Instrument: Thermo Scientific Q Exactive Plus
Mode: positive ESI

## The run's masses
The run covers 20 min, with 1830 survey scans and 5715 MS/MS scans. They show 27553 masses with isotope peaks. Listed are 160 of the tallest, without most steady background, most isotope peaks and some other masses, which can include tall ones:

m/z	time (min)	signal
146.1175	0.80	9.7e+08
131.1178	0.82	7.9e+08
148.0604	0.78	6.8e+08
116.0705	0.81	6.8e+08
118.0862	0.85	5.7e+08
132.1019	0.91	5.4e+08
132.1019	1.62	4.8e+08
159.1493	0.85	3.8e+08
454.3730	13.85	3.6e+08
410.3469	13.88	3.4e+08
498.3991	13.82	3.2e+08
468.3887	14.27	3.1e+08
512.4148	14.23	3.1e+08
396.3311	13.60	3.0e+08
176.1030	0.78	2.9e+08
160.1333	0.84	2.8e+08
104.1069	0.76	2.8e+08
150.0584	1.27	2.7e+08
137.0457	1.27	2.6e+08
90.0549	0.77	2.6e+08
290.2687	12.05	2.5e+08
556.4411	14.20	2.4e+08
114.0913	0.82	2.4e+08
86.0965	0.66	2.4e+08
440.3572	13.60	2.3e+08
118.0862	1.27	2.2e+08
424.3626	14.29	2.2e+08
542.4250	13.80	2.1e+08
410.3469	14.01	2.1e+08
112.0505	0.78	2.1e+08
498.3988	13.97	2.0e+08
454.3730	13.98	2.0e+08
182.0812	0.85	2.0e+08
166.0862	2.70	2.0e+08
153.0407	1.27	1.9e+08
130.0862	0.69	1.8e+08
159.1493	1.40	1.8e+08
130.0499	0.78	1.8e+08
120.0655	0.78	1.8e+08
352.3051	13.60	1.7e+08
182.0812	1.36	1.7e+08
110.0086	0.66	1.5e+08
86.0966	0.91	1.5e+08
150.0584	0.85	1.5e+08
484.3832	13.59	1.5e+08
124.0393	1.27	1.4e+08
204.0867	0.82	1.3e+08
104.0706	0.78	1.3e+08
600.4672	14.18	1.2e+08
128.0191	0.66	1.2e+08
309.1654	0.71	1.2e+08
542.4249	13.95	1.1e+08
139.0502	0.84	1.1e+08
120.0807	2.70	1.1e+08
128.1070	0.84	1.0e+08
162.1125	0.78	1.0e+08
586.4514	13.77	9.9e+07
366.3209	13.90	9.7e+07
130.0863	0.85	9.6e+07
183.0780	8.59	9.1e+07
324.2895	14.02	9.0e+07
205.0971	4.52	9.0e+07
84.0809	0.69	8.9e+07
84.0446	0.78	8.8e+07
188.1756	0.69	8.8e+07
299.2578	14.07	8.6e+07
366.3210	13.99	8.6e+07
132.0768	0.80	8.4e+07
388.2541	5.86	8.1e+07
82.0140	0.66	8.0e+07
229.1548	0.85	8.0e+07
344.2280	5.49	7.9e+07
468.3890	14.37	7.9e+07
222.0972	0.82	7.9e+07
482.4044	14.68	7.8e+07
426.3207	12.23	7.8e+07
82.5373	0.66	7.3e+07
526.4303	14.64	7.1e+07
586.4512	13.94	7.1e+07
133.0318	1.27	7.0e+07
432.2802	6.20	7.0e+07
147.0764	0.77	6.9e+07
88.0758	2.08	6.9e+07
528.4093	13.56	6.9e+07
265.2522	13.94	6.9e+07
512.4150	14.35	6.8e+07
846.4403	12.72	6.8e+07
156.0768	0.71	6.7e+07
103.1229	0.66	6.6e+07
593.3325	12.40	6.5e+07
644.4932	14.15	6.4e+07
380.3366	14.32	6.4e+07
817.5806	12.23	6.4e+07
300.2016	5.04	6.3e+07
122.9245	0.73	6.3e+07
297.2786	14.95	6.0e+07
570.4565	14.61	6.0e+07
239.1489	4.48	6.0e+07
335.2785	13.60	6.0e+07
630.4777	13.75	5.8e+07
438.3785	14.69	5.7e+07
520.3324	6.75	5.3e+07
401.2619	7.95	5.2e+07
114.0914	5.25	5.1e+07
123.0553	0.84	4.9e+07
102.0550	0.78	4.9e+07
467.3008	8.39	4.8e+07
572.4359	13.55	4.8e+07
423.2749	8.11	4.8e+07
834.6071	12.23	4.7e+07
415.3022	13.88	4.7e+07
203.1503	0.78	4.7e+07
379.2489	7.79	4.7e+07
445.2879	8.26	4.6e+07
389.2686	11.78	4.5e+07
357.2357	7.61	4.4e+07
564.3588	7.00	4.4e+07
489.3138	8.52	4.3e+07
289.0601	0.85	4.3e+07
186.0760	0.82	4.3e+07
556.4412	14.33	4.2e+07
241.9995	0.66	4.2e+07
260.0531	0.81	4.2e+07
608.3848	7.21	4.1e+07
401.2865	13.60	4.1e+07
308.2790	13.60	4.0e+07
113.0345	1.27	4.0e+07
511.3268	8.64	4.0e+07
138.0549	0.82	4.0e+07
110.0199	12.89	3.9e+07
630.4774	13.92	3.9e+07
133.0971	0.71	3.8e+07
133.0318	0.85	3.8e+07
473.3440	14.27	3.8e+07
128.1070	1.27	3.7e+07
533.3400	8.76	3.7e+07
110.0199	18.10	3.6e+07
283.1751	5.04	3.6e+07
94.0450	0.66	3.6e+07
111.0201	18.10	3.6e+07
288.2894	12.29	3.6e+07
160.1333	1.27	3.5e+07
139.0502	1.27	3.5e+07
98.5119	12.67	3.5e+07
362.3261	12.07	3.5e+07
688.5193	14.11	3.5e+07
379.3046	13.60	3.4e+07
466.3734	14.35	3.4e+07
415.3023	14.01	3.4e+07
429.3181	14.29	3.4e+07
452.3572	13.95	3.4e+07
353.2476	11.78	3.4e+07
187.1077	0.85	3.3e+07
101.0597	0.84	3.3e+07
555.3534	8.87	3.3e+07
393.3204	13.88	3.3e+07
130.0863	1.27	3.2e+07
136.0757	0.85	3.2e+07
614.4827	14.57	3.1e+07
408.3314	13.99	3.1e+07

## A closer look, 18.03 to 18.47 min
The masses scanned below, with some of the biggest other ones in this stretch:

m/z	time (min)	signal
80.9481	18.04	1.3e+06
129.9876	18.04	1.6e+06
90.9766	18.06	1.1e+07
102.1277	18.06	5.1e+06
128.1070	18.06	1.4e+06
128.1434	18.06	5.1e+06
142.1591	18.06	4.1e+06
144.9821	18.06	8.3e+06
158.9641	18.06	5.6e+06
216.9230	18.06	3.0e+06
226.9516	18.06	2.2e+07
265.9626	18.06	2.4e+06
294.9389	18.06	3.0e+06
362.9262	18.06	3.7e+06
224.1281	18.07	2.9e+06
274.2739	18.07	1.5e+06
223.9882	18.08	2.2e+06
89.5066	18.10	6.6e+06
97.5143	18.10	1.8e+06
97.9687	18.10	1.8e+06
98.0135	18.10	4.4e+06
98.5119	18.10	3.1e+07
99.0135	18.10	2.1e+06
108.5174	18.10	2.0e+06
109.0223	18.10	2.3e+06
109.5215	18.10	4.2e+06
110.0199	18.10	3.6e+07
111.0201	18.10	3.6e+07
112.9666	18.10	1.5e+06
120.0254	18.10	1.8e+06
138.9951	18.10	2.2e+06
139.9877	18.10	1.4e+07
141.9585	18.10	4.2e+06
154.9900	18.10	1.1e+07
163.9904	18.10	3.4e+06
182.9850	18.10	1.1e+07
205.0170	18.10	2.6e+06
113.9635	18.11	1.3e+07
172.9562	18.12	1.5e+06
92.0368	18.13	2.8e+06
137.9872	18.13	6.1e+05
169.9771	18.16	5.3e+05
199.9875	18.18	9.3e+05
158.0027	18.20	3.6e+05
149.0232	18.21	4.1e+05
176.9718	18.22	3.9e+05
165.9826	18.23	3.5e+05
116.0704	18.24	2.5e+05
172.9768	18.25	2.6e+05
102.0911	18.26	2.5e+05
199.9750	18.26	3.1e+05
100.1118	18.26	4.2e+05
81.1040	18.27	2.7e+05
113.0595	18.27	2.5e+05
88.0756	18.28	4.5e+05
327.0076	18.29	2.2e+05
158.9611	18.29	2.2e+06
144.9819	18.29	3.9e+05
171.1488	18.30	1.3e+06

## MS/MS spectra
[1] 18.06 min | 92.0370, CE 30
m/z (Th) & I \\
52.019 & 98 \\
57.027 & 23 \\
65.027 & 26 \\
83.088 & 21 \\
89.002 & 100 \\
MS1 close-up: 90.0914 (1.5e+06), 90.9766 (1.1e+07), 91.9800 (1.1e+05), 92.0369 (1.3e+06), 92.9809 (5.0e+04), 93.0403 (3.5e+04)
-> Precursor loses HCN to 65.027. Fragments with one fitting formula: 52.019 C3H2N+.

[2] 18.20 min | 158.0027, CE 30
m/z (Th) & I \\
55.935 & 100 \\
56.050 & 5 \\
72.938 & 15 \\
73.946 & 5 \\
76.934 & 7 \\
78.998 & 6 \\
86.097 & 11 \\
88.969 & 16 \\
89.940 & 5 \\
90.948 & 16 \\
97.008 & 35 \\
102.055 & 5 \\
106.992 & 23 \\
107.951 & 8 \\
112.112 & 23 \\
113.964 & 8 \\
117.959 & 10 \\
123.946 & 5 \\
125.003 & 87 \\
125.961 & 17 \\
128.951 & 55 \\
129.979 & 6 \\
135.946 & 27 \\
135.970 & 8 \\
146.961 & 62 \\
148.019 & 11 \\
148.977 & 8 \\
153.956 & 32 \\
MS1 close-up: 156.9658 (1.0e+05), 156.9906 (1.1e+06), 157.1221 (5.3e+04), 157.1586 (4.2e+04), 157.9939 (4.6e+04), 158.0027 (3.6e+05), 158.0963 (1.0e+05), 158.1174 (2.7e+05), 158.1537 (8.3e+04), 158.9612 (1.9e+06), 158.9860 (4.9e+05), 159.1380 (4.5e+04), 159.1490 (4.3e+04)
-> Likely inorganic or metal-containing ion. Confidence 0.80. The spectrum may be mixed.

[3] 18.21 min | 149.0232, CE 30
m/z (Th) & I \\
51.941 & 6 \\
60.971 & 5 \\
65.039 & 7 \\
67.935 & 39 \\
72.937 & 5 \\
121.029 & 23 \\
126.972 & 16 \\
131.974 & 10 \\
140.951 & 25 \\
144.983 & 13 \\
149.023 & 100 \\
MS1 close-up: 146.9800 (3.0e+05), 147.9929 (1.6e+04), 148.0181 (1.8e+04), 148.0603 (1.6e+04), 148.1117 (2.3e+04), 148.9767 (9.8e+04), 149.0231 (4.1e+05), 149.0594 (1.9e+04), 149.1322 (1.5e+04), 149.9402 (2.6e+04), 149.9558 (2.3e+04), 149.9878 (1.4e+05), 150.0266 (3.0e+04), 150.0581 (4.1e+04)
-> Ion formula C8H5O3+; adduct and structure open. Possibly formed in the source.

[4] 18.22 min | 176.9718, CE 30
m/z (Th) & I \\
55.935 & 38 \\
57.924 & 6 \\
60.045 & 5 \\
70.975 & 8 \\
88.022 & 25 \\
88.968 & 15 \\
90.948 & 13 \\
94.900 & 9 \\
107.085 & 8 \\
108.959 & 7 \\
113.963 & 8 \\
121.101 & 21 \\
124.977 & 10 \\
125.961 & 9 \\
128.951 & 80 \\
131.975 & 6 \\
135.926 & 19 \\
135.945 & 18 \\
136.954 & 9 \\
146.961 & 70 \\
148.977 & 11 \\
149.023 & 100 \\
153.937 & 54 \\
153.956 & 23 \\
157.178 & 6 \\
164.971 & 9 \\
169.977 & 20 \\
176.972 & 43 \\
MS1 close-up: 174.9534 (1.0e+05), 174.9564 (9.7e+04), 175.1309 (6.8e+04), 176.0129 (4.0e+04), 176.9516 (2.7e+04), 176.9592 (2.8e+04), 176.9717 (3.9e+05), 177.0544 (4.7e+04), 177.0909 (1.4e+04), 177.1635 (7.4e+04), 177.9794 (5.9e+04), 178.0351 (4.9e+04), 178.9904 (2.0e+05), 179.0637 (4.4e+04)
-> Likely inorganic or metal-containing ion. Confidence 0.80.

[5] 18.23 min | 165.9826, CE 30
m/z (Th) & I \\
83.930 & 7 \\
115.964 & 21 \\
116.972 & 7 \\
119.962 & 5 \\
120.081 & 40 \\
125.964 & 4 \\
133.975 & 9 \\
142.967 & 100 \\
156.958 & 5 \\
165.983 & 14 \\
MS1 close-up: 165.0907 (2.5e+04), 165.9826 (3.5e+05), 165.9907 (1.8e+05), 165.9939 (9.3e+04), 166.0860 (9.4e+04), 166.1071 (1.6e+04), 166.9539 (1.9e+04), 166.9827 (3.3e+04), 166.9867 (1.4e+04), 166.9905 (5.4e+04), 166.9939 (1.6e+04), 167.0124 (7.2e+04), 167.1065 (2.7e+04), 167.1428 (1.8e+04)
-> Likely inorganic or metal-containing ion. Confidence 0.80. The spectrum may be mixed.

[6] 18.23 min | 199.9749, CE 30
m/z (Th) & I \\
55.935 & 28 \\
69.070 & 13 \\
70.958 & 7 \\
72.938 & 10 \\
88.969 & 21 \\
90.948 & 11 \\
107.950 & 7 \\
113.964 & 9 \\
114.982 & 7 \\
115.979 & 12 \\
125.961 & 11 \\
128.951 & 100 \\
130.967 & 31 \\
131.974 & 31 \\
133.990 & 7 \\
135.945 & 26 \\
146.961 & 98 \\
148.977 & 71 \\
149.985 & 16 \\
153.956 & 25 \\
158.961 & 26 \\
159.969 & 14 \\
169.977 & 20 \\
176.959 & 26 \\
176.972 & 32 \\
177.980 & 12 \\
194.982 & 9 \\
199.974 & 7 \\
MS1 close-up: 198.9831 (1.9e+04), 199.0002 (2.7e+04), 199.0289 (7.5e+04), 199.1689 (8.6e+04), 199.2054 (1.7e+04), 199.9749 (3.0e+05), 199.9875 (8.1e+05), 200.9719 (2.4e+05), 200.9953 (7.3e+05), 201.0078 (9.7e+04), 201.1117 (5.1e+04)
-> Likely inorganic or metal-containing ion. Confidence 0.80. The spectrum may be mixed.

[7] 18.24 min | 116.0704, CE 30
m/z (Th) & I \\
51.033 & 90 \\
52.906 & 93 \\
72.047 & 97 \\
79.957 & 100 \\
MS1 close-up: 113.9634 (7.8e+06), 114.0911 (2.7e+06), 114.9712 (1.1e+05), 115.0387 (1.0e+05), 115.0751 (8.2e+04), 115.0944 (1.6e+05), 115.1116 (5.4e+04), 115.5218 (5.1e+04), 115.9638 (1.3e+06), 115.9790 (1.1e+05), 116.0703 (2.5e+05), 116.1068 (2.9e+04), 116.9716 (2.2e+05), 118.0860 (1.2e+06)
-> Ion formula probably C5H10NO2+. Some main peaks are unassigned, so the spectrum may be mixed. The spectrum may be mixed.

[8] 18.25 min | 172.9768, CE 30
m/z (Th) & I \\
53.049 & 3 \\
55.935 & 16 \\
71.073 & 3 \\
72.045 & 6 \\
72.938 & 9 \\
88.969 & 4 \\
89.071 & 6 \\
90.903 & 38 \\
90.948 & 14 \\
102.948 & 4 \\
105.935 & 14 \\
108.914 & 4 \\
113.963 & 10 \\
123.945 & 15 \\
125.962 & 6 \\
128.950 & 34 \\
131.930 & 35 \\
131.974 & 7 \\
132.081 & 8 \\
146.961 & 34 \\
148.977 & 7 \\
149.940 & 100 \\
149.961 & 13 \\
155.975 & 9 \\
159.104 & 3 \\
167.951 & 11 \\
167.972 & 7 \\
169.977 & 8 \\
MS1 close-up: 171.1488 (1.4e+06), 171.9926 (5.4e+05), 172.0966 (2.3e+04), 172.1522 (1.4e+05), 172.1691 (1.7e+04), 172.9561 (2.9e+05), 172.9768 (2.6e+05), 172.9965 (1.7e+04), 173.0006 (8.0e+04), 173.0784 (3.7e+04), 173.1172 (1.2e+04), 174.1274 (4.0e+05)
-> Likely inorganic or metal-containing ion. Confidence 0.80. The spectrum may be mixed.

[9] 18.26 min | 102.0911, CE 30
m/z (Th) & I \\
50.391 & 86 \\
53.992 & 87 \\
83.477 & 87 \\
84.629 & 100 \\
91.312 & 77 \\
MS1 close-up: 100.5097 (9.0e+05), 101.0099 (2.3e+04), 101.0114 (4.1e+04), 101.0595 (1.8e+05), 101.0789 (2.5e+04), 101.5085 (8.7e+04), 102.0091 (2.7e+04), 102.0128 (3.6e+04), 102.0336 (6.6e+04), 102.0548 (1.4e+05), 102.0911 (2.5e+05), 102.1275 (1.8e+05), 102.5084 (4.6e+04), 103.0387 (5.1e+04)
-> Ion formula probably C5H12NO+. A better scan would help confirm this. Some main peaks are unassigned, so the spectrum may be mixed. The spectrum may be mixed.

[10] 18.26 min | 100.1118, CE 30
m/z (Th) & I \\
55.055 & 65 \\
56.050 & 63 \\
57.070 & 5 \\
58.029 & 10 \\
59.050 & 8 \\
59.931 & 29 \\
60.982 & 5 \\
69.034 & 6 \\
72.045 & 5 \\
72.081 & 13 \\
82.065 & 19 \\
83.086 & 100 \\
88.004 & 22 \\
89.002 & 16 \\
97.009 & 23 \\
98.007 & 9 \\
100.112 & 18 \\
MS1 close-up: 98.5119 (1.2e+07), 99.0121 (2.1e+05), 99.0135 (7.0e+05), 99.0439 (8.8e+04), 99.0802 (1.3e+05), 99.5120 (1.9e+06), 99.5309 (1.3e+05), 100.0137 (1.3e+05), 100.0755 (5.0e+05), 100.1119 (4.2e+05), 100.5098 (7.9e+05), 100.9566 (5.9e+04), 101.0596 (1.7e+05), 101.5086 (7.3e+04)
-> Ion formula probably C6H14N+. This spectrum alone may not be enough to confirm it. Confidence 0.83. The spectrum may be mixed.
Assigned peaks:
  m/z 55.055 C4H7+ (loss of C2H7N)
  m/z 56.050 C3H6N+ (loss of C3H8)
  m/z 57.070 C4H9+ (loss of C2H5N)
  m/z 72.081 C4H10N+ (loss of C2H4)
  m/z 83.086 C6H11+ (loss of NH3)
  m/z 100.112 C6H14N+ (precursor)
Candidates for C6H13N [M+H]+, with the chance of each:
  Cyclohexylamine, NC1CCCCC1: 0.42
  other: 0.58

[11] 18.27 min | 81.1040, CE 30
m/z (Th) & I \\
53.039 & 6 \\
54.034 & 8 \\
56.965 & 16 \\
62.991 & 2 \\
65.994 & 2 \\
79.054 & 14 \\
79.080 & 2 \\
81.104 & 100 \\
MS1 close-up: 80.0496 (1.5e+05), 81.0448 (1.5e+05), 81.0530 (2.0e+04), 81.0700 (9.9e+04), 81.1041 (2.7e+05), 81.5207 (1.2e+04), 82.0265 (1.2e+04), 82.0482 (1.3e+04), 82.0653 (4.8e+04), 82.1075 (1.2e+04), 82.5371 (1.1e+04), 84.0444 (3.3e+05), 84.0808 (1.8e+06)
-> No confident match or formula. The spectrum may be mixed.

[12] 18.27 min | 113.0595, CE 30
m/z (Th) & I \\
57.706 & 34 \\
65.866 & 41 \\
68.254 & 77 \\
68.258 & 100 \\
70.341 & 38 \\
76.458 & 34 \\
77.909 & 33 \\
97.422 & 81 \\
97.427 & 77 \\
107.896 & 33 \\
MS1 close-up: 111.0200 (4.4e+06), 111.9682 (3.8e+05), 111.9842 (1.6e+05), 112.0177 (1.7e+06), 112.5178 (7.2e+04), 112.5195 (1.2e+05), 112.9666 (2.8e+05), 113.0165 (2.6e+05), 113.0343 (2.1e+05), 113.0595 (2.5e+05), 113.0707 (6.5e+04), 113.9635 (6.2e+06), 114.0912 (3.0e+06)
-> Ion formula probably C6H9O2+. A better scan would help confirm this. Some main peaks are unassigned, so the spectrum may be mixed. The spectrum may be mixed.

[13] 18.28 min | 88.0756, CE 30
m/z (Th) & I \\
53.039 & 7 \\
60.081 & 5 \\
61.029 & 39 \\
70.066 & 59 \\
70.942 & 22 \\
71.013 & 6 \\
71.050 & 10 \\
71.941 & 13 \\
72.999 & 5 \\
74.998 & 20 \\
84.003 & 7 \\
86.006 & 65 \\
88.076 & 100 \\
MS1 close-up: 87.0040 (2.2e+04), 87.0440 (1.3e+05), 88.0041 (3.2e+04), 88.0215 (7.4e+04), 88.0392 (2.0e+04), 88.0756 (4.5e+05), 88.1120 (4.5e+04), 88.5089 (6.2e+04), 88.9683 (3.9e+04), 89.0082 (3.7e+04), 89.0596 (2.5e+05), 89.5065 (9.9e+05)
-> C4H10NO+; most likely C4H9NO as [M+H]+. No structure assigned.

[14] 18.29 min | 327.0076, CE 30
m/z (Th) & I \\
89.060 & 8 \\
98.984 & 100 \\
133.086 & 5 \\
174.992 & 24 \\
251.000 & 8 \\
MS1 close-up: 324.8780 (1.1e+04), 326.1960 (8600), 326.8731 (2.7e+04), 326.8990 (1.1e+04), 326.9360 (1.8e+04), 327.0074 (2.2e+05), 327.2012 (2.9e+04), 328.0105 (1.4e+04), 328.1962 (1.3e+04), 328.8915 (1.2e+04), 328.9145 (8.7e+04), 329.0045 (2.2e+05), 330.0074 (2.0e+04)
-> Ion formula probably C9H19Cl3O4P+. Confidence 0.80.
Candidates for C9H18Cl3O4P [M+H]+, with the chance of each:
  Tris(2-chloropropyl) phosphate, CC(Cl)COP(=O)(OCC(C)Cl)OCC(C)Cl: 0.19
  Tris(1-chloro-2-propyl)phosphate, CC(CCl)OP(=O)(OC(C)CCl)OC(C)CCl: 0.17
  bis(1-chloropropan-2-yl) 2-chloropropyl phosphate, CC(Cl)COP(=O)(OC(C)CCl)OC(C)CCl: 0.06
  1-chloropropan-2-yl bis(2-chloropropyl) phosphate, CC(Cl)COP(=O)(OCC(C)Cl)OC(C)CCl: 0.04
  Tris(3-chloropropyl) phosphate, O=P(OCCCCl)(OCCCCl)OCCCCl: 0.04
  other: 0.50

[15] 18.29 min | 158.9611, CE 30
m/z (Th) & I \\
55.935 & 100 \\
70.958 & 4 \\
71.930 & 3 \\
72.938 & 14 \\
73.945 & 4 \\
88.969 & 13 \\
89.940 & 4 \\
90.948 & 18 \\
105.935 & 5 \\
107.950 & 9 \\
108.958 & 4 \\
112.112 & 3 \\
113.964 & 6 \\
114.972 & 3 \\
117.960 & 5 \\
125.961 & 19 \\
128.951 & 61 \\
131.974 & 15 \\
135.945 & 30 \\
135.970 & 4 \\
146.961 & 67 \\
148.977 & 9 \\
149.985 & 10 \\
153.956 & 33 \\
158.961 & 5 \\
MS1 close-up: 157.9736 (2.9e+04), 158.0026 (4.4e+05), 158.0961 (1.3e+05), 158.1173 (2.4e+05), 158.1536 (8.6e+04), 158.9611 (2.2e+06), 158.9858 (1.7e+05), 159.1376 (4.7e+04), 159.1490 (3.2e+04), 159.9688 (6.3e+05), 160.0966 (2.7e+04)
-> Likely inorganic or metal-containing ion. Confidence 0.80.

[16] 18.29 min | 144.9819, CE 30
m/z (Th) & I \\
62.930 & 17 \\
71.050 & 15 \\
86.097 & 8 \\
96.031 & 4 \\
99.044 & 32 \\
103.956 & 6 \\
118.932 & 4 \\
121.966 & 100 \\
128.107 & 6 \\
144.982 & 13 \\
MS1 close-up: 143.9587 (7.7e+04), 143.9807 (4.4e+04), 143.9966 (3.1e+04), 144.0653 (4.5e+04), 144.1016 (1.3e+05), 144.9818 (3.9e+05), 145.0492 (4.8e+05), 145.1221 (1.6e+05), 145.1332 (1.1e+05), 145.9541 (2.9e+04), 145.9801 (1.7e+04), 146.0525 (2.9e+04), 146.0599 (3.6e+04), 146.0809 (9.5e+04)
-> Likely inorganic or metal-containing ion. Confidence 0.80. The spectrum may be mixed.

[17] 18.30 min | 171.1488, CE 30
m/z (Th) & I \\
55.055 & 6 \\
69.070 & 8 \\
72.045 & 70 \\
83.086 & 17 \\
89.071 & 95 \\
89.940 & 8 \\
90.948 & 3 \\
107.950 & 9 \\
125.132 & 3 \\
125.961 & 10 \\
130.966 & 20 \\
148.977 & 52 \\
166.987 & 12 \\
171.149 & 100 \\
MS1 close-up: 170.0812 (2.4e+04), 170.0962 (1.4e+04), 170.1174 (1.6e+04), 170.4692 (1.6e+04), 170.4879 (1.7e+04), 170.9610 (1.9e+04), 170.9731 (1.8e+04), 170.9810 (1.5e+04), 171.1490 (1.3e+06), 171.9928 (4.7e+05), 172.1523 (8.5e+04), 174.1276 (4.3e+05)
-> Tentatively 3-Cyclohexyl-1,1-dimethylurea, CN(C)C(=O)NC1CCCCC1 (C9H18N2O, [M+H]+). Confidence 0.59.
Assigned peaks:
  m/z 55.055 C4H7+ (loss of C5H12N2O)
  m/z 69.070 C5H9+ (loss of C4H10N2O)
  m/z 72.045 C3H6NO+ (loss of C6H13N)
  m/z 83.086 C6H11+ (loss of C3H8N2O)
  m/z 89.071 C3H9N2O+ (loss of C6H10)
  m/z 171.149 C9H19N2O+ (precursor)
Candidates for C9H18N2O [M+H]+, with the chance of each:
  3-Cyclohexyl-1,1-dimethylurea, CN(C)C(=O)NC1CCCCC1: 0.59
  other: 0.41

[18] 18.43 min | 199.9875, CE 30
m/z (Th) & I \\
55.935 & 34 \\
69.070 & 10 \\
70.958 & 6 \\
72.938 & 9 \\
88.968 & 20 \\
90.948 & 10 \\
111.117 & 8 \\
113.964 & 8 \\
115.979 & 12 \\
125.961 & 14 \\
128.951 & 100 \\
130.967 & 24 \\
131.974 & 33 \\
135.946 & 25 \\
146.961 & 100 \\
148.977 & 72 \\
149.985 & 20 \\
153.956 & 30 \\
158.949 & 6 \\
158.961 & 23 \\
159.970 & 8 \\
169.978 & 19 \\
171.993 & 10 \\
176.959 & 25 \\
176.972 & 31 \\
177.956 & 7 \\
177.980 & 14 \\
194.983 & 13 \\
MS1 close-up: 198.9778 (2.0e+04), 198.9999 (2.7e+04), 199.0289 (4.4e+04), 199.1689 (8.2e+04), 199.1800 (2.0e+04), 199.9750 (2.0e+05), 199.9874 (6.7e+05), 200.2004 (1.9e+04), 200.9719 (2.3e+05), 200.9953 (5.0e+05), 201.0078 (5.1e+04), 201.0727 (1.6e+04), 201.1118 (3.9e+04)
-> Likely inorganic or metal-containing ion. Confidence 0.80.

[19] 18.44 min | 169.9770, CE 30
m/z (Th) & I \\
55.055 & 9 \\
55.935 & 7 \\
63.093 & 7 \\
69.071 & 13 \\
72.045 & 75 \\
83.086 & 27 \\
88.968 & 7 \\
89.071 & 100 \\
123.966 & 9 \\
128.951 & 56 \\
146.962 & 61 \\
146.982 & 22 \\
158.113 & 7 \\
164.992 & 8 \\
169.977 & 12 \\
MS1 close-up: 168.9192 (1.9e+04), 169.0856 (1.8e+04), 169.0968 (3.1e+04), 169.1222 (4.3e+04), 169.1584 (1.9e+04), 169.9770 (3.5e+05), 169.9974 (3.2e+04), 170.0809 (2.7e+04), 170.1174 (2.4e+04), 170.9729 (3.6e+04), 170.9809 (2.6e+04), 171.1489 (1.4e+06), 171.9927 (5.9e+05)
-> Likely inorganic or metal-containing ion. A better scan would help confirm this. Confidence 0.78.

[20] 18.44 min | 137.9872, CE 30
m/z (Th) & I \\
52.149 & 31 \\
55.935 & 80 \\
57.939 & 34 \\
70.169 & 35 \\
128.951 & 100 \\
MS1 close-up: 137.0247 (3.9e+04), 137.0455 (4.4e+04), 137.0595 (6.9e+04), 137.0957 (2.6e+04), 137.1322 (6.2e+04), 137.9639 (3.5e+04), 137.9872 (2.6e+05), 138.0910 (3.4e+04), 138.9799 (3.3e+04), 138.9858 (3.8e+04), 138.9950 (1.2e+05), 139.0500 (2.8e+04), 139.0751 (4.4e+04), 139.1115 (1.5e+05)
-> Likely inorganic or metal-containing ion. A better scan would help confirm this. Confidence 0.78.

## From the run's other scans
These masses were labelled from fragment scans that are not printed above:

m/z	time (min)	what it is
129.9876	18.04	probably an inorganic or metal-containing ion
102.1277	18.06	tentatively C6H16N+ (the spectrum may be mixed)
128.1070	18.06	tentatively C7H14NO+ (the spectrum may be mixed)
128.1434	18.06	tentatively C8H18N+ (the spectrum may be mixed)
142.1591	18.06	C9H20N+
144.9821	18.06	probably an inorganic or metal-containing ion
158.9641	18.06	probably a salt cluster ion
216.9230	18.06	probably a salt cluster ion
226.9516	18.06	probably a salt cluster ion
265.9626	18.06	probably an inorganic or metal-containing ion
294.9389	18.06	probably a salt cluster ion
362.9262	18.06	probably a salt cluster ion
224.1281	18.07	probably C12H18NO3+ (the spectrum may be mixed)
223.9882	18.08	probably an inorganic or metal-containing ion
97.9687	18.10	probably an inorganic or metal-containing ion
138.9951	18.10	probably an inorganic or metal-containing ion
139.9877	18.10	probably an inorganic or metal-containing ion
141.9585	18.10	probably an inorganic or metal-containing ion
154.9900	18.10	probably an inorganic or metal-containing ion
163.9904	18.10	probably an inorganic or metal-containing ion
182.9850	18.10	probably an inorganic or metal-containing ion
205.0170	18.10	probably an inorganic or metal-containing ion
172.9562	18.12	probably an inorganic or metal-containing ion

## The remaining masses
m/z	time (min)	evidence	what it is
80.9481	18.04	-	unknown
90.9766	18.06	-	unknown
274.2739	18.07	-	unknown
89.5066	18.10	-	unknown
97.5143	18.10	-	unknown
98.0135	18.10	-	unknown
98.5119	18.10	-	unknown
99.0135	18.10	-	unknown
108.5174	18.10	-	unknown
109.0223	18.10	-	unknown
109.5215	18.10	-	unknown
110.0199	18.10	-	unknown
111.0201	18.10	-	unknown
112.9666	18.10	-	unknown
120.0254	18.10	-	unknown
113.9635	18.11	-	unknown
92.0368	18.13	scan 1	unknown
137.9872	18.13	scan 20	probably an inorganic or metal-containing ion
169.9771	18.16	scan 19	probably an inorganic or metal-containing ion
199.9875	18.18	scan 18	probably an inorganic or metal-containing ion
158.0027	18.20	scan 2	probably an inorganic or metal-containing ion
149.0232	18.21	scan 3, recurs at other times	probably C8H5O3+ (perhaps background, or a peak's tail)
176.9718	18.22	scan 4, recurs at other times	probably an inorganic or metal-containing ion (perhaps background, or a peak's tail)
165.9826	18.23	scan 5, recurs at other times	probably an inorganic or metal-containing ion (perhaps background, or a peak's tail)
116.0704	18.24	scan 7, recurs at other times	tentatively C5H10NO2+ (the spectrum may be mixed) (perhaps background, or a peak's tail)
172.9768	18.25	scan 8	probably an inorganic or metal-containing ion
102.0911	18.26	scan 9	tentatively C5H12NO+ (the spectrum may be mixed)
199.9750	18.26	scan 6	probably an inorganic or metal-containing ion
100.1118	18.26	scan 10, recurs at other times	tentatively C6H14N+ (the spectrum may be mixed) (perhaps background, or a peak's tail)
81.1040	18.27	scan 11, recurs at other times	unknown (perhaps background, or a peak's tail)
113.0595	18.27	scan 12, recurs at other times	tentatively C6H9O2+ (the spectrum may be mixed) (perhaps background, or a peak's tail)
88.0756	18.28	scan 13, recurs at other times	probably C4H9NO [M+H]+ (perhaps background, or a peak's tail)
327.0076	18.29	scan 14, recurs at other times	tentatively C9H19Cl3O4P+ (perhaps background, or a peak's tail)
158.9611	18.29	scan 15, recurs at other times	probably an inorganic or metal-containing ion (perhaps background, or a peak's tail)
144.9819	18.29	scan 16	probably an inorganic or metal-containing ion
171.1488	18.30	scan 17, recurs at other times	tentatively 3-Cyclohexyl-1,1-dimethylurea, C9H18N2O [M+H]+ (perhaps background, or a peak's tail)